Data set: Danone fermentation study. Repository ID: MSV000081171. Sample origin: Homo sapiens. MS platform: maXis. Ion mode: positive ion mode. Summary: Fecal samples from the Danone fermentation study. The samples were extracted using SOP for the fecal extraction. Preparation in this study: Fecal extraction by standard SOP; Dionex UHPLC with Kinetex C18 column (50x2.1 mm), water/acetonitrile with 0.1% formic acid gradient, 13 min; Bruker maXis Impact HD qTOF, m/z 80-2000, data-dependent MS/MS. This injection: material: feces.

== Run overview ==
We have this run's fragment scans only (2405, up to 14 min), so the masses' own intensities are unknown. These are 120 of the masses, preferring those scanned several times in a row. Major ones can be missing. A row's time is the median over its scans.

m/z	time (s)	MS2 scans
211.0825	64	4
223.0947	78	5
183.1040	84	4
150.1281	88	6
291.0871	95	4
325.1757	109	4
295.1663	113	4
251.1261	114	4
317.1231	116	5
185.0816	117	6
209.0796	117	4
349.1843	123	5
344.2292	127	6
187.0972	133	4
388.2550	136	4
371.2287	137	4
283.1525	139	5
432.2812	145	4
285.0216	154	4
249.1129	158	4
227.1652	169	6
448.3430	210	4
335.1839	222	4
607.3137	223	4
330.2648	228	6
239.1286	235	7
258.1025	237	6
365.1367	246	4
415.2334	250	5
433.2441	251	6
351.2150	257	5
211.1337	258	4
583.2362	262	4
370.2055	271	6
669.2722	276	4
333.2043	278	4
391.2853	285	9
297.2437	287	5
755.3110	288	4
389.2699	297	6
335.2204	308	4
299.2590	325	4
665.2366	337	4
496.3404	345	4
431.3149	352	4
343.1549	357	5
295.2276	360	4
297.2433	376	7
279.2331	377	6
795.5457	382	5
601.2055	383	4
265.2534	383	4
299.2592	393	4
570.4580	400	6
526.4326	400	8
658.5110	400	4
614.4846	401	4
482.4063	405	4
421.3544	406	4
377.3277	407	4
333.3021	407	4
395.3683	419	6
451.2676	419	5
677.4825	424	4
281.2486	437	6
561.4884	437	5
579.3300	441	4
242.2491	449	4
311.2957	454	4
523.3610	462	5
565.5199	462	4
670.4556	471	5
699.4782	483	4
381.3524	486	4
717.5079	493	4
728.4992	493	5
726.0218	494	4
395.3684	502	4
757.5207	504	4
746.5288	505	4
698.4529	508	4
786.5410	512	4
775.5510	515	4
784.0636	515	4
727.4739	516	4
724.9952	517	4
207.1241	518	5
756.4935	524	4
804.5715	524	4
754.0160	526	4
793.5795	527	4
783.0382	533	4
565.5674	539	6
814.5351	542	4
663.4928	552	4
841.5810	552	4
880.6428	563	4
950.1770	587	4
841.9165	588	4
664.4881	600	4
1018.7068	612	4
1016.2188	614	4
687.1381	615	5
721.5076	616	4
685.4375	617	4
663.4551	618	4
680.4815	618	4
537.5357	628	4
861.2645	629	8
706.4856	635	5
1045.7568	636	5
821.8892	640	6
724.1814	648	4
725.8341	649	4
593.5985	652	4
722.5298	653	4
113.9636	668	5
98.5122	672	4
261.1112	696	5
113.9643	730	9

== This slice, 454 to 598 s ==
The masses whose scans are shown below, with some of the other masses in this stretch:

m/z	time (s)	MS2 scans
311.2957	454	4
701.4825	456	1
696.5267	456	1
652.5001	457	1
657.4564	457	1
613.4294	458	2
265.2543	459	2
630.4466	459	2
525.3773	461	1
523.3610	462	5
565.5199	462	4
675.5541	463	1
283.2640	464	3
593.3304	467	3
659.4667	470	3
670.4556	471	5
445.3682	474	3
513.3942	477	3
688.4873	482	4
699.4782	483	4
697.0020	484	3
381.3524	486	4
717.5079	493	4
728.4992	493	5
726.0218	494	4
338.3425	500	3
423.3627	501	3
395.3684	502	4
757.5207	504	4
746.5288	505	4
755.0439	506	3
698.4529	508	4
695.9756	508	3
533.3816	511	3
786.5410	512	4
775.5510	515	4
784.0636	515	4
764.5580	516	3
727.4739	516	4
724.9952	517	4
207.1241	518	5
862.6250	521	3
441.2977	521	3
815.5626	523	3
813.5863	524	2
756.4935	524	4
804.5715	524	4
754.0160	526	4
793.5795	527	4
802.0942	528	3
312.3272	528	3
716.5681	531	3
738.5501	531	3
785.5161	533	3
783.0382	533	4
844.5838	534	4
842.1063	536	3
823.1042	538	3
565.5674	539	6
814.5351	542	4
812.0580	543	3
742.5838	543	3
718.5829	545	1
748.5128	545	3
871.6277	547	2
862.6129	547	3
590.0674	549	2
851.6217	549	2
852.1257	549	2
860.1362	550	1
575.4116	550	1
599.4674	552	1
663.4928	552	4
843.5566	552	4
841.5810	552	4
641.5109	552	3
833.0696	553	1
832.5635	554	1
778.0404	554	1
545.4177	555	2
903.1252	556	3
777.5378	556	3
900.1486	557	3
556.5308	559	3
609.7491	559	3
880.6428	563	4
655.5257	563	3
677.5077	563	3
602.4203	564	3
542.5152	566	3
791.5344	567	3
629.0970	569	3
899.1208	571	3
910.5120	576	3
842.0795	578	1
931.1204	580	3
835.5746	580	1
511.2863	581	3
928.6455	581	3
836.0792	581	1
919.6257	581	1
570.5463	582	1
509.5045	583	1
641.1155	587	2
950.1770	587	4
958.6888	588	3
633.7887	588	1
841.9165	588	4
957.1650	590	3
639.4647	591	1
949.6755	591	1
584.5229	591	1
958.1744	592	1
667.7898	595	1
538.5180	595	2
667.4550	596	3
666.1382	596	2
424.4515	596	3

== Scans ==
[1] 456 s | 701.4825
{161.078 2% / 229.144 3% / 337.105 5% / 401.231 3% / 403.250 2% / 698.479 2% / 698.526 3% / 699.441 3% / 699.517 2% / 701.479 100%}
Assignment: Ion formula probably C36H70NaO11+. A better scan would help confirm this.

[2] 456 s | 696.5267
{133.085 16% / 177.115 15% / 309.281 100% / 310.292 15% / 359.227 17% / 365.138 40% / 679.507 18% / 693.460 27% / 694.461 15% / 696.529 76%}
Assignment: Ion formula probably C36H74NO11+.

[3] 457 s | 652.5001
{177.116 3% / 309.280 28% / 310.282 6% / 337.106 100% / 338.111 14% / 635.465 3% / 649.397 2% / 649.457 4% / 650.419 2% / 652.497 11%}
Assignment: The ion is C34H70NO10+.

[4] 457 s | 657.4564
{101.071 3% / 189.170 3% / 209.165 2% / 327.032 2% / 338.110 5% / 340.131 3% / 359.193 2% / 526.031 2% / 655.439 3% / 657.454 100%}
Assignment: The ion is C34H66NaO10+. Another ion of the same compound would help confirm this.

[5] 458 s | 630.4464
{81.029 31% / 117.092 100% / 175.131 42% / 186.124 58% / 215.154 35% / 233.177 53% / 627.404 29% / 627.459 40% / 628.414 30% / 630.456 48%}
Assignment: Ion formula probably C36H60N3O6+. This spectrum alone may not be enough to confirm it. Estimated probability 0.56.
Fragment ions: m/z 117.092 C6H13O2+; m/z 186.124 C8H16N3O2+; m/z 233.177 C12H25O4+; m/z 630.456 precursor

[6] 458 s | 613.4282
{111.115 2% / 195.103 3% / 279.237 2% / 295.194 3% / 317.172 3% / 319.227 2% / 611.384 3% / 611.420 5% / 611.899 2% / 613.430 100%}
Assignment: Ion formula probably C32H62NaO9+. Another ion of the same compound would help confirm this.

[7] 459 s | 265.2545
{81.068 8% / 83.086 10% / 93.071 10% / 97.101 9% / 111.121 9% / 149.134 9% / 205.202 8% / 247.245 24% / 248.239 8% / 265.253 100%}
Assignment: Ion formula probably C18H33O+.

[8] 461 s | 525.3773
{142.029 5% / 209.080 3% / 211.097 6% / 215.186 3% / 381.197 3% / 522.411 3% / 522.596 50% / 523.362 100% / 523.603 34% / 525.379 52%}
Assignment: Likely formula C28H54O7 ([M+Na]+, ion C28H54NaO7+).

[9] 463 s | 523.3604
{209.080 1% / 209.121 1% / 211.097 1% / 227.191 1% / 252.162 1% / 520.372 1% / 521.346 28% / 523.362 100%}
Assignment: Ion formula probably C30H51O7+. A better scan would help confirm this.

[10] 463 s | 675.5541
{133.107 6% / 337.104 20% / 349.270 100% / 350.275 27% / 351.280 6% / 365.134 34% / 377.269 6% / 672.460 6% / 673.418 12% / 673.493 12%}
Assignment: Ion formula probably C40H76NaO6+. Another ion of the same compound would help confirm this.

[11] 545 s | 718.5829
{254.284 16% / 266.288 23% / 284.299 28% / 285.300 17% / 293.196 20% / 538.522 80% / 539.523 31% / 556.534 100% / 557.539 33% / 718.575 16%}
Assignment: Tentatively the lipid HexCer 34:0;O3 (C40H79NO9, [M+H]+). Estimated probability 0.64.
Fragment ions: m/z 254.284 C17H36N+; m/z 293.196 C14H29O6+; m/z 538.522 C34H68NO3+; m/z 556.534 C34H70NO4+

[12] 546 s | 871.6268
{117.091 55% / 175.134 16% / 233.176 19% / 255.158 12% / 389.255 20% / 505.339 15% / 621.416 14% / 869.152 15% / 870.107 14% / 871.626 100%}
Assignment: No confident match or formula.

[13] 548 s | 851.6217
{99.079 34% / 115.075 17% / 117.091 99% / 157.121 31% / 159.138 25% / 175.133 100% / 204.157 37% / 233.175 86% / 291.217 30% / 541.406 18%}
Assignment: Unassigned.

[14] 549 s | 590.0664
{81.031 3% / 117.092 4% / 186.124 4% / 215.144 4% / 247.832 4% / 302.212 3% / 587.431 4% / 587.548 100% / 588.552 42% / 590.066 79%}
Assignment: Reads as inorganic or metal-containing ion. A better scan would help confirm this. Estimated probability 0.78.

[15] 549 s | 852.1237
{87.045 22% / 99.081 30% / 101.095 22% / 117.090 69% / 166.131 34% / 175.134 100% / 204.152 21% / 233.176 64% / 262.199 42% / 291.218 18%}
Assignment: Fragments with one fitting formula: 99.081 C6H11O+, 87.045 C4H7O2+.

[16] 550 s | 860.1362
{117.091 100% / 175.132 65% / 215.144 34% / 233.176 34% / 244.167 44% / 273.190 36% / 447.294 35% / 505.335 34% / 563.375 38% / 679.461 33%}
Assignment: Unassigned.

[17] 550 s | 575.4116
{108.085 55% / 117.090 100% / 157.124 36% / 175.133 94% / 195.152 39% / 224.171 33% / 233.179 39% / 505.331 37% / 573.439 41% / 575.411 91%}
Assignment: Unknown.

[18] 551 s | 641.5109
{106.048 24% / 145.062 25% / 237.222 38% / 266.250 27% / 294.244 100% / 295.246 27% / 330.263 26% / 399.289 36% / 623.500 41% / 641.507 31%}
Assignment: Likely formula C36H68N2O7 ([M+H]+, ion C36H69N2O7+). Estimated probability 0.98.
Fragment ions: m/z 145.062 C5H9N2O3+; m/z 237.222 C16H29O+; m/z 294.244 C18H32NO2+; m/z 399.289 C21H39N2O5+; m/z 623.500 C36H67N2O6+ loss of H2O; m/z 641.507 precursor
Structure candidates for C36H68N2O7 [M+H]+, most likely first: Topostin D (D640), CCCCCCCCCCCCCC(CC(=O)NCC(=O)NC(CO)C(=O)O)OC(=O)CCCCCCCCCCCC(C)C: 14%; CC(C)CCCCCCCCCCCC(=O)OC(CCCCCCCCCCC(C)C)CC(=O)NCC(=O)NC(CO)C(=O)O: 14%; NAGlySer 15:0/16:0, CCCCCCCCCCCCCCC(=O)OC(CCCCCCCC)CCCCCCC(=O)NCC(=O)NC(CO)C(=O)O: 4%; something else: 68%

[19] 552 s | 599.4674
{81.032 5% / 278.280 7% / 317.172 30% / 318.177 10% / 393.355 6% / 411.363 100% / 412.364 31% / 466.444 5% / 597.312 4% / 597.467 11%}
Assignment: Ion formula probably C38H63O5+. A better scan would help confirm this. Estimated probability 0.71.
Fragment ions: m/z 393.355 C29H45+; m/z 411.363 C29H47O+

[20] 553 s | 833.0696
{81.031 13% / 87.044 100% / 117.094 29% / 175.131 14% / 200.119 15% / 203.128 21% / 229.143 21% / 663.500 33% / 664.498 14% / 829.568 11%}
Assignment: Fragments with one fitting formula: 87.044 C4H7O2+.

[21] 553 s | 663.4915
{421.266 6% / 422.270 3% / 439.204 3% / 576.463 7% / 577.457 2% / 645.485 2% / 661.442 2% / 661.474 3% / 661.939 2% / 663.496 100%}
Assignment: Comes out with scan 18, and the two masses fit one molecule, C36H68N2O7, as [M+H]+ there and [M+Na]+ here. So this ion is probably C36H68N2NaO7+.

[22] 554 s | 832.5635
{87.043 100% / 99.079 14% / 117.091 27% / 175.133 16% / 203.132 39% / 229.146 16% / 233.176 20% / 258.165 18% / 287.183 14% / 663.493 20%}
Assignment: Not annotated.

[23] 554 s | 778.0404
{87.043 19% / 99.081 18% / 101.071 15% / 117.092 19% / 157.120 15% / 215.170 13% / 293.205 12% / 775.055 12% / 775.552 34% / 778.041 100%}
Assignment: Fragments with one fitting formula: 117.092 C6H13O2+, 101.071 C4H9N2O+.

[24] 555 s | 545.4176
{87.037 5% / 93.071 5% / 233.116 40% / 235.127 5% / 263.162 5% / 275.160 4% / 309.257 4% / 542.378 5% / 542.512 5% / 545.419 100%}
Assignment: Ion formula probably C34H57O5+. A better scan would help confirm this.

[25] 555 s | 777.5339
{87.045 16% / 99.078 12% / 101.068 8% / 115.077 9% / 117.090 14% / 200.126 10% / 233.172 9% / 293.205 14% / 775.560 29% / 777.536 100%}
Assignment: Fragments with one fitting formula: 115.077 C6H11O2+, 87.045 C4H7O2+.

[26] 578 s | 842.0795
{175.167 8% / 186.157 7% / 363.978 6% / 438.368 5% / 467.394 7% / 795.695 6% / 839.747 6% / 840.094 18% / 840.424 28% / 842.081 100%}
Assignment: Unknown.

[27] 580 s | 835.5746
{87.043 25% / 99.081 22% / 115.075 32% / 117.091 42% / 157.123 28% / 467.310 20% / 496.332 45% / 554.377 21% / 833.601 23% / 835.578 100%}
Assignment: Fragments with one fitting formula: 157.123 C9H17O2+.

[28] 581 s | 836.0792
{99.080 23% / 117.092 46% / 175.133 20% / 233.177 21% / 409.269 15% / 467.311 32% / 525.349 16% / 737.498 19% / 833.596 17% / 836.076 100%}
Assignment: Fragments with one fitting formula: 117.092 C6H13O2+.

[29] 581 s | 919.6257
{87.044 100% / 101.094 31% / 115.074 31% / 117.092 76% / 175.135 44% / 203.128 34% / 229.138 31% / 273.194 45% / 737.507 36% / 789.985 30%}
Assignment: Fragments with one fitting formula: 117.092 C6H13O2+, 87.044 C4H7O2+.

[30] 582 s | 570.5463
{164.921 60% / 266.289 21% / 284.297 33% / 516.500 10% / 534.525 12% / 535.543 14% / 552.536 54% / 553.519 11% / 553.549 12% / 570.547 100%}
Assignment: Ion formula probably C35H72NO4+.

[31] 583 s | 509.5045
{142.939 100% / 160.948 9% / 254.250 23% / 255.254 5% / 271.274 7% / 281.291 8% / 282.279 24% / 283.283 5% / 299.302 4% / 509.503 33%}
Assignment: The ion is C32H65N2O2+. A better scan would help confirm this. Much of the strong signal is not assigned to this ion.

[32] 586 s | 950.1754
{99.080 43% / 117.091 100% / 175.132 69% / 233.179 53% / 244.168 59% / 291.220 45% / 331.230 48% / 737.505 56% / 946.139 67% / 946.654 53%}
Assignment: Not annotated.

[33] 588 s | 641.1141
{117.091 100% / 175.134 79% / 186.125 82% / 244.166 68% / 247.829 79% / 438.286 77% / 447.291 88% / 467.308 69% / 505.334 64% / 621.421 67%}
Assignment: Ion formula probably C30H25O16+. A better scan would help confirm this. Much of the strong signal is not assigned to this ion.

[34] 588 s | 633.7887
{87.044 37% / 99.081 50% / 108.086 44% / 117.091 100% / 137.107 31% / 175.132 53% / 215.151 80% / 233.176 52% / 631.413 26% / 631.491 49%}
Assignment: Fragments with one fitting formula: 99.081 C6H11O+, 87.044 C4H7O2+.

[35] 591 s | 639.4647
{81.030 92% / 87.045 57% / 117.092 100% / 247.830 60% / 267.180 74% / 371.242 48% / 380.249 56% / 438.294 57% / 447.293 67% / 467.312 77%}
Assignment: Fragments with one fitting formula: 117.092 C6H13O2+, 87.045 C4H7O2+.

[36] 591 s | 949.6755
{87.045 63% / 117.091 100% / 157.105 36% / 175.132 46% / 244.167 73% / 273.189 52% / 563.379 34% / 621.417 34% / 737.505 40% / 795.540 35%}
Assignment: Fragments with one fitting formula: 87.045 C4H7O2+.

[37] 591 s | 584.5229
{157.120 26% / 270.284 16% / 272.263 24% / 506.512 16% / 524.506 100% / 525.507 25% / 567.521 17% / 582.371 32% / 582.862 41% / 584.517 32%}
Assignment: Ion formula probably C35H70NO5+. A better scan would help confirm this.

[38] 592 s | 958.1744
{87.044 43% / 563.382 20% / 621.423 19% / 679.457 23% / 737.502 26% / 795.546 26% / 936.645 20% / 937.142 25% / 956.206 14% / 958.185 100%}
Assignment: Fragments with one fitting formula: 87.044 C4H7O2+.

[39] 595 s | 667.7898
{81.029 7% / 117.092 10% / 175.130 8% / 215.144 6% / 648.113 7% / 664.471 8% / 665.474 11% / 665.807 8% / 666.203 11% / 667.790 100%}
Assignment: Reads as inorganic or metal-containing ion. A better scan would help confirm this. Estimated probability 0.71.

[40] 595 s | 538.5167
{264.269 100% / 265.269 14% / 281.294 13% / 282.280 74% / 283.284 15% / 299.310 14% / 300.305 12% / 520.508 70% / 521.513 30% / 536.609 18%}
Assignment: Tentatively the lipid Cer 34:1;O2 (C34H67NO3, [M+H]+). A better scan would help confirm this. Estimated probability 0.68.
Fragment ions: m/z 264.269 C18H34N+; m/z 282.280 C18H36NO+; m/z 520.508 C34H66NO2+ loss of H2O

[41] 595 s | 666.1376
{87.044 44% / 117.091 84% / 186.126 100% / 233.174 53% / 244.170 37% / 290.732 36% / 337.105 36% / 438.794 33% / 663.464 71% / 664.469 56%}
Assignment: Ion formula probably C21H30N7O14P2+. A better scan would help confirm this.

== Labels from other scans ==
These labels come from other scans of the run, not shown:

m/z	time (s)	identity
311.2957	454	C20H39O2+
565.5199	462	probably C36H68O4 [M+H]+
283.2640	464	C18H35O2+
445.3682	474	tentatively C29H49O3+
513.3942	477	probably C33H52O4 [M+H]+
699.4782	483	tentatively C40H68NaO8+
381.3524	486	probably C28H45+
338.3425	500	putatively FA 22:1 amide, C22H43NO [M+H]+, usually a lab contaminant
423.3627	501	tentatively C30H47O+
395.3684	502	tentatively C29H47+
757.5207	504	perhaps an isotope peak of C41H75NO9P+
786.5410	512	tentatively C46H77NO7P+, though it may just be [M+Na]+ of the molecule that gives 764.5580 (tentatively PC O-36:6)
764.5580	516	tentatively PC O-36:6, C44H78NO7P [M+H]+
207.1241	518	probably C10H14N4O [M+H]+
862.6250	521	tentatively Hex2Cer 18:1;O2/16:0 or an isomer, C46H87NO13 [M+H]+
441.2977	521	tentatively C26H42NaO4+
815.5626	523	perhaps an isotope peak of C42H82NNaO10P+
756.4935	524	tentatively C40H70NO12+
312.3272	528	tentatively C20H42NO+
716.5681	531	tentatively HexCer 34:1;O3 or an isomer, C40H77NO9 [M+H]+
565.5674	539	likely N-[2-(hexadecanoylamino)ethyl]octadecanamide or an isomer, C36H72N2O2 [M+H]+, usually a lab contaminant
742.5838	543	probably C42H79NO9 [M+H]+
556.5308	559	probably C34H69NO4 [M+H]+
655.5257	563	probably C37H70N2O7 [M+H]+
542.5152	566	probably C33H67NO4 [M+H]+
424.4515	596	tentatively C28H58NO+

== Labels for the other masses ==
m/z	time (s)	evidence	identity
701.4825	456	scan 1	tentatively C36H70NaO11+
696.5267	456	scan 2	tentatively C36H74NO11+
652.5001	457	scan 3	probably C34H70NO10+
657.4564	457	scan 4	probably C34H66NaO10+
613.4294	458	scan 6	tentatively C32H62NaO9+
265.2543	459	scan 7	tentatively C18H33O+
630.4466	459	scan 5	tentatively C36H60N3O6+
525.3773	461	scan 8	probably C28H54O7 [M+Na]+
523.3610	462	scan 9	tentatively C30H51O7+
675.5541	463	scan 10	tentatively C40H76NaO6+
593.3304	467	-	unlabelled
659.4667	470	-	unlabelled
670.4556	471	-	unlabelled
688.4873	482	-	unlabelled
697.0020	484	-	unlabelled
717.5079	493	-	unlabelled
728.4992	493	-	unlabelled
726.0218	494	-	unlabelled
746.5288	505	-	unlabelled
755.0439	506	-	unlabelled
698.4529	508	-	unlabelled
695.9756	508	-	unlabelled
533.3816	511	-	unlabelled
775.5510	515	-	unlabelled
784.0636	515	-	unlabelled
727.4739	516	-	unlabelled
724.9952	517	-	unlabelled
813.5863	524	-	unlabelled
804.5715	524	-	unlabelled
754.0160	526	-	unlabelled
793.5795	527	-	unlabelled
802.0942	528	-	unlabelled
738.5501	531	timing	probably [M+Na]+ of the molecule that gives 716.5681 (tentatively HexCer 34:1;O3 or an isomer)
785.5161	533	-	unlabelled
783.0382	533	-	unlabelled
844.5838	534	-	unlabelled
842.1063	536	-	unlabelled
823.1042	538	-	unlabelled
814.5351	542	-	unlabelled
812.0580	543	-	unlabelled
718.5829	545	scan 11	tentatively HexCer 34:0;O3, C40H79NO9 [M+H]+
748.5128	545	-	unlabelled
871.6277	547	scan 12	unlabelled
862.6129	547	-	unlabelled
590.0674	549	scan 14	probably an inorganic or metal-containing ion
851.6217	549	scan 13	unlabelled
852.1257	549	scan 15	unlabelled
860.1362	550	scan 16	unlabelled
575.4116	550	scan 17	unlabelled
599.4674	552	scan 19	tentatively C38H63O5+
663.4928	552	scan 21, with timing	probably [M+Na]+ of the molecule that gives 641.5109 (C36H68N2O7)
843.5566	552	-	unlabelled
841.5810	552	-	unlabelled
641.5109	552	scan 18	probably C36H68N2O7 [M+H]+
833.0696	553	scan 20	unlabelled
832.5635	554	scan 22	unlabelled
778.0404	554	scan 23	unlabelled
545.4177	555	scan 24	tentatively C34H57O5+
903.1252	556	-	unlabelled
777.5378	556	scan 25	unlabelled
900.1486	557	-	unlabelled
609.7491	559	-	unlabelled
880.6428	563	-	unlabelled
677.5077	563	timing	probably [M+Na]+ of the molecule that gives 655.5257 (C37H70N2O7)
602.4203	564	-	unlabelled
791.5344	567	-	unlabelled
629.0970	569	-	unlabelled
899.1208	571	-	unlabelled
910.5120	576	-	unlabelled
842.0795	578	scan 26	unlabelled
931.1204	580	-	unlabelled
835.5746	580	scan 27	unlabelled
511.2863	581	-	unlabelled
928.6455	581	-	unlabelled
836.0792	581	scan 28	unlabelled
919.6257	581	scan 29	unlabelled
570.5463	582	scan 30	tentatively C35H72NO4+
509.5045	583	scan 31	probably C32H65N2O2+ (the spectrum may be mixed)
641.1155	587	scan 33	tentatively C30H25O16+ (the spectrum may be mixed)
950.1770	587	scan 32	unlabelled
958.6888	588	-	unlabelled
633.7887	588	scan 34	unlabelled
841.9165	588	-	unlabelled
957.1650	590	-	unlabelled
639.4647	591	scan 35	unlabelled
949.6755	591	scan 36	unlabelled
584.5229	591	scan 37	tentatively C35H70NO5+
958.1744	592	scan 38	unlabelled
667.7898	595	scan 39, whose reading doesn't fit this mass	unlabelled
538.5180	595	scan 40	tentatively Cer 34:1;O2, C34H67NO3 [M+H]+
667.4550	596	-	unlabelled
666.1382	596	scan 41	tentatively C21H30N7O14P2+

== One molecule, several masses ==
- At 531 s, 2 masses probably come from one molecule, tentatively HexCer 34:1;O3 or an isomer (C40H77NO9): 716.5681 [M+H]+ and 738.5501 [M+Na]+.
- At 552 s, 2 masses probably come from one molecule, C36H68N2O7: 641.5109 [M+H]+ and 663.4928 [M+Na]+.
- At 563 s, 2 masses probably come from one molecule, C37H70N2O7: 655.5257 [M+H]+ and 677.5077 [M+Na]+.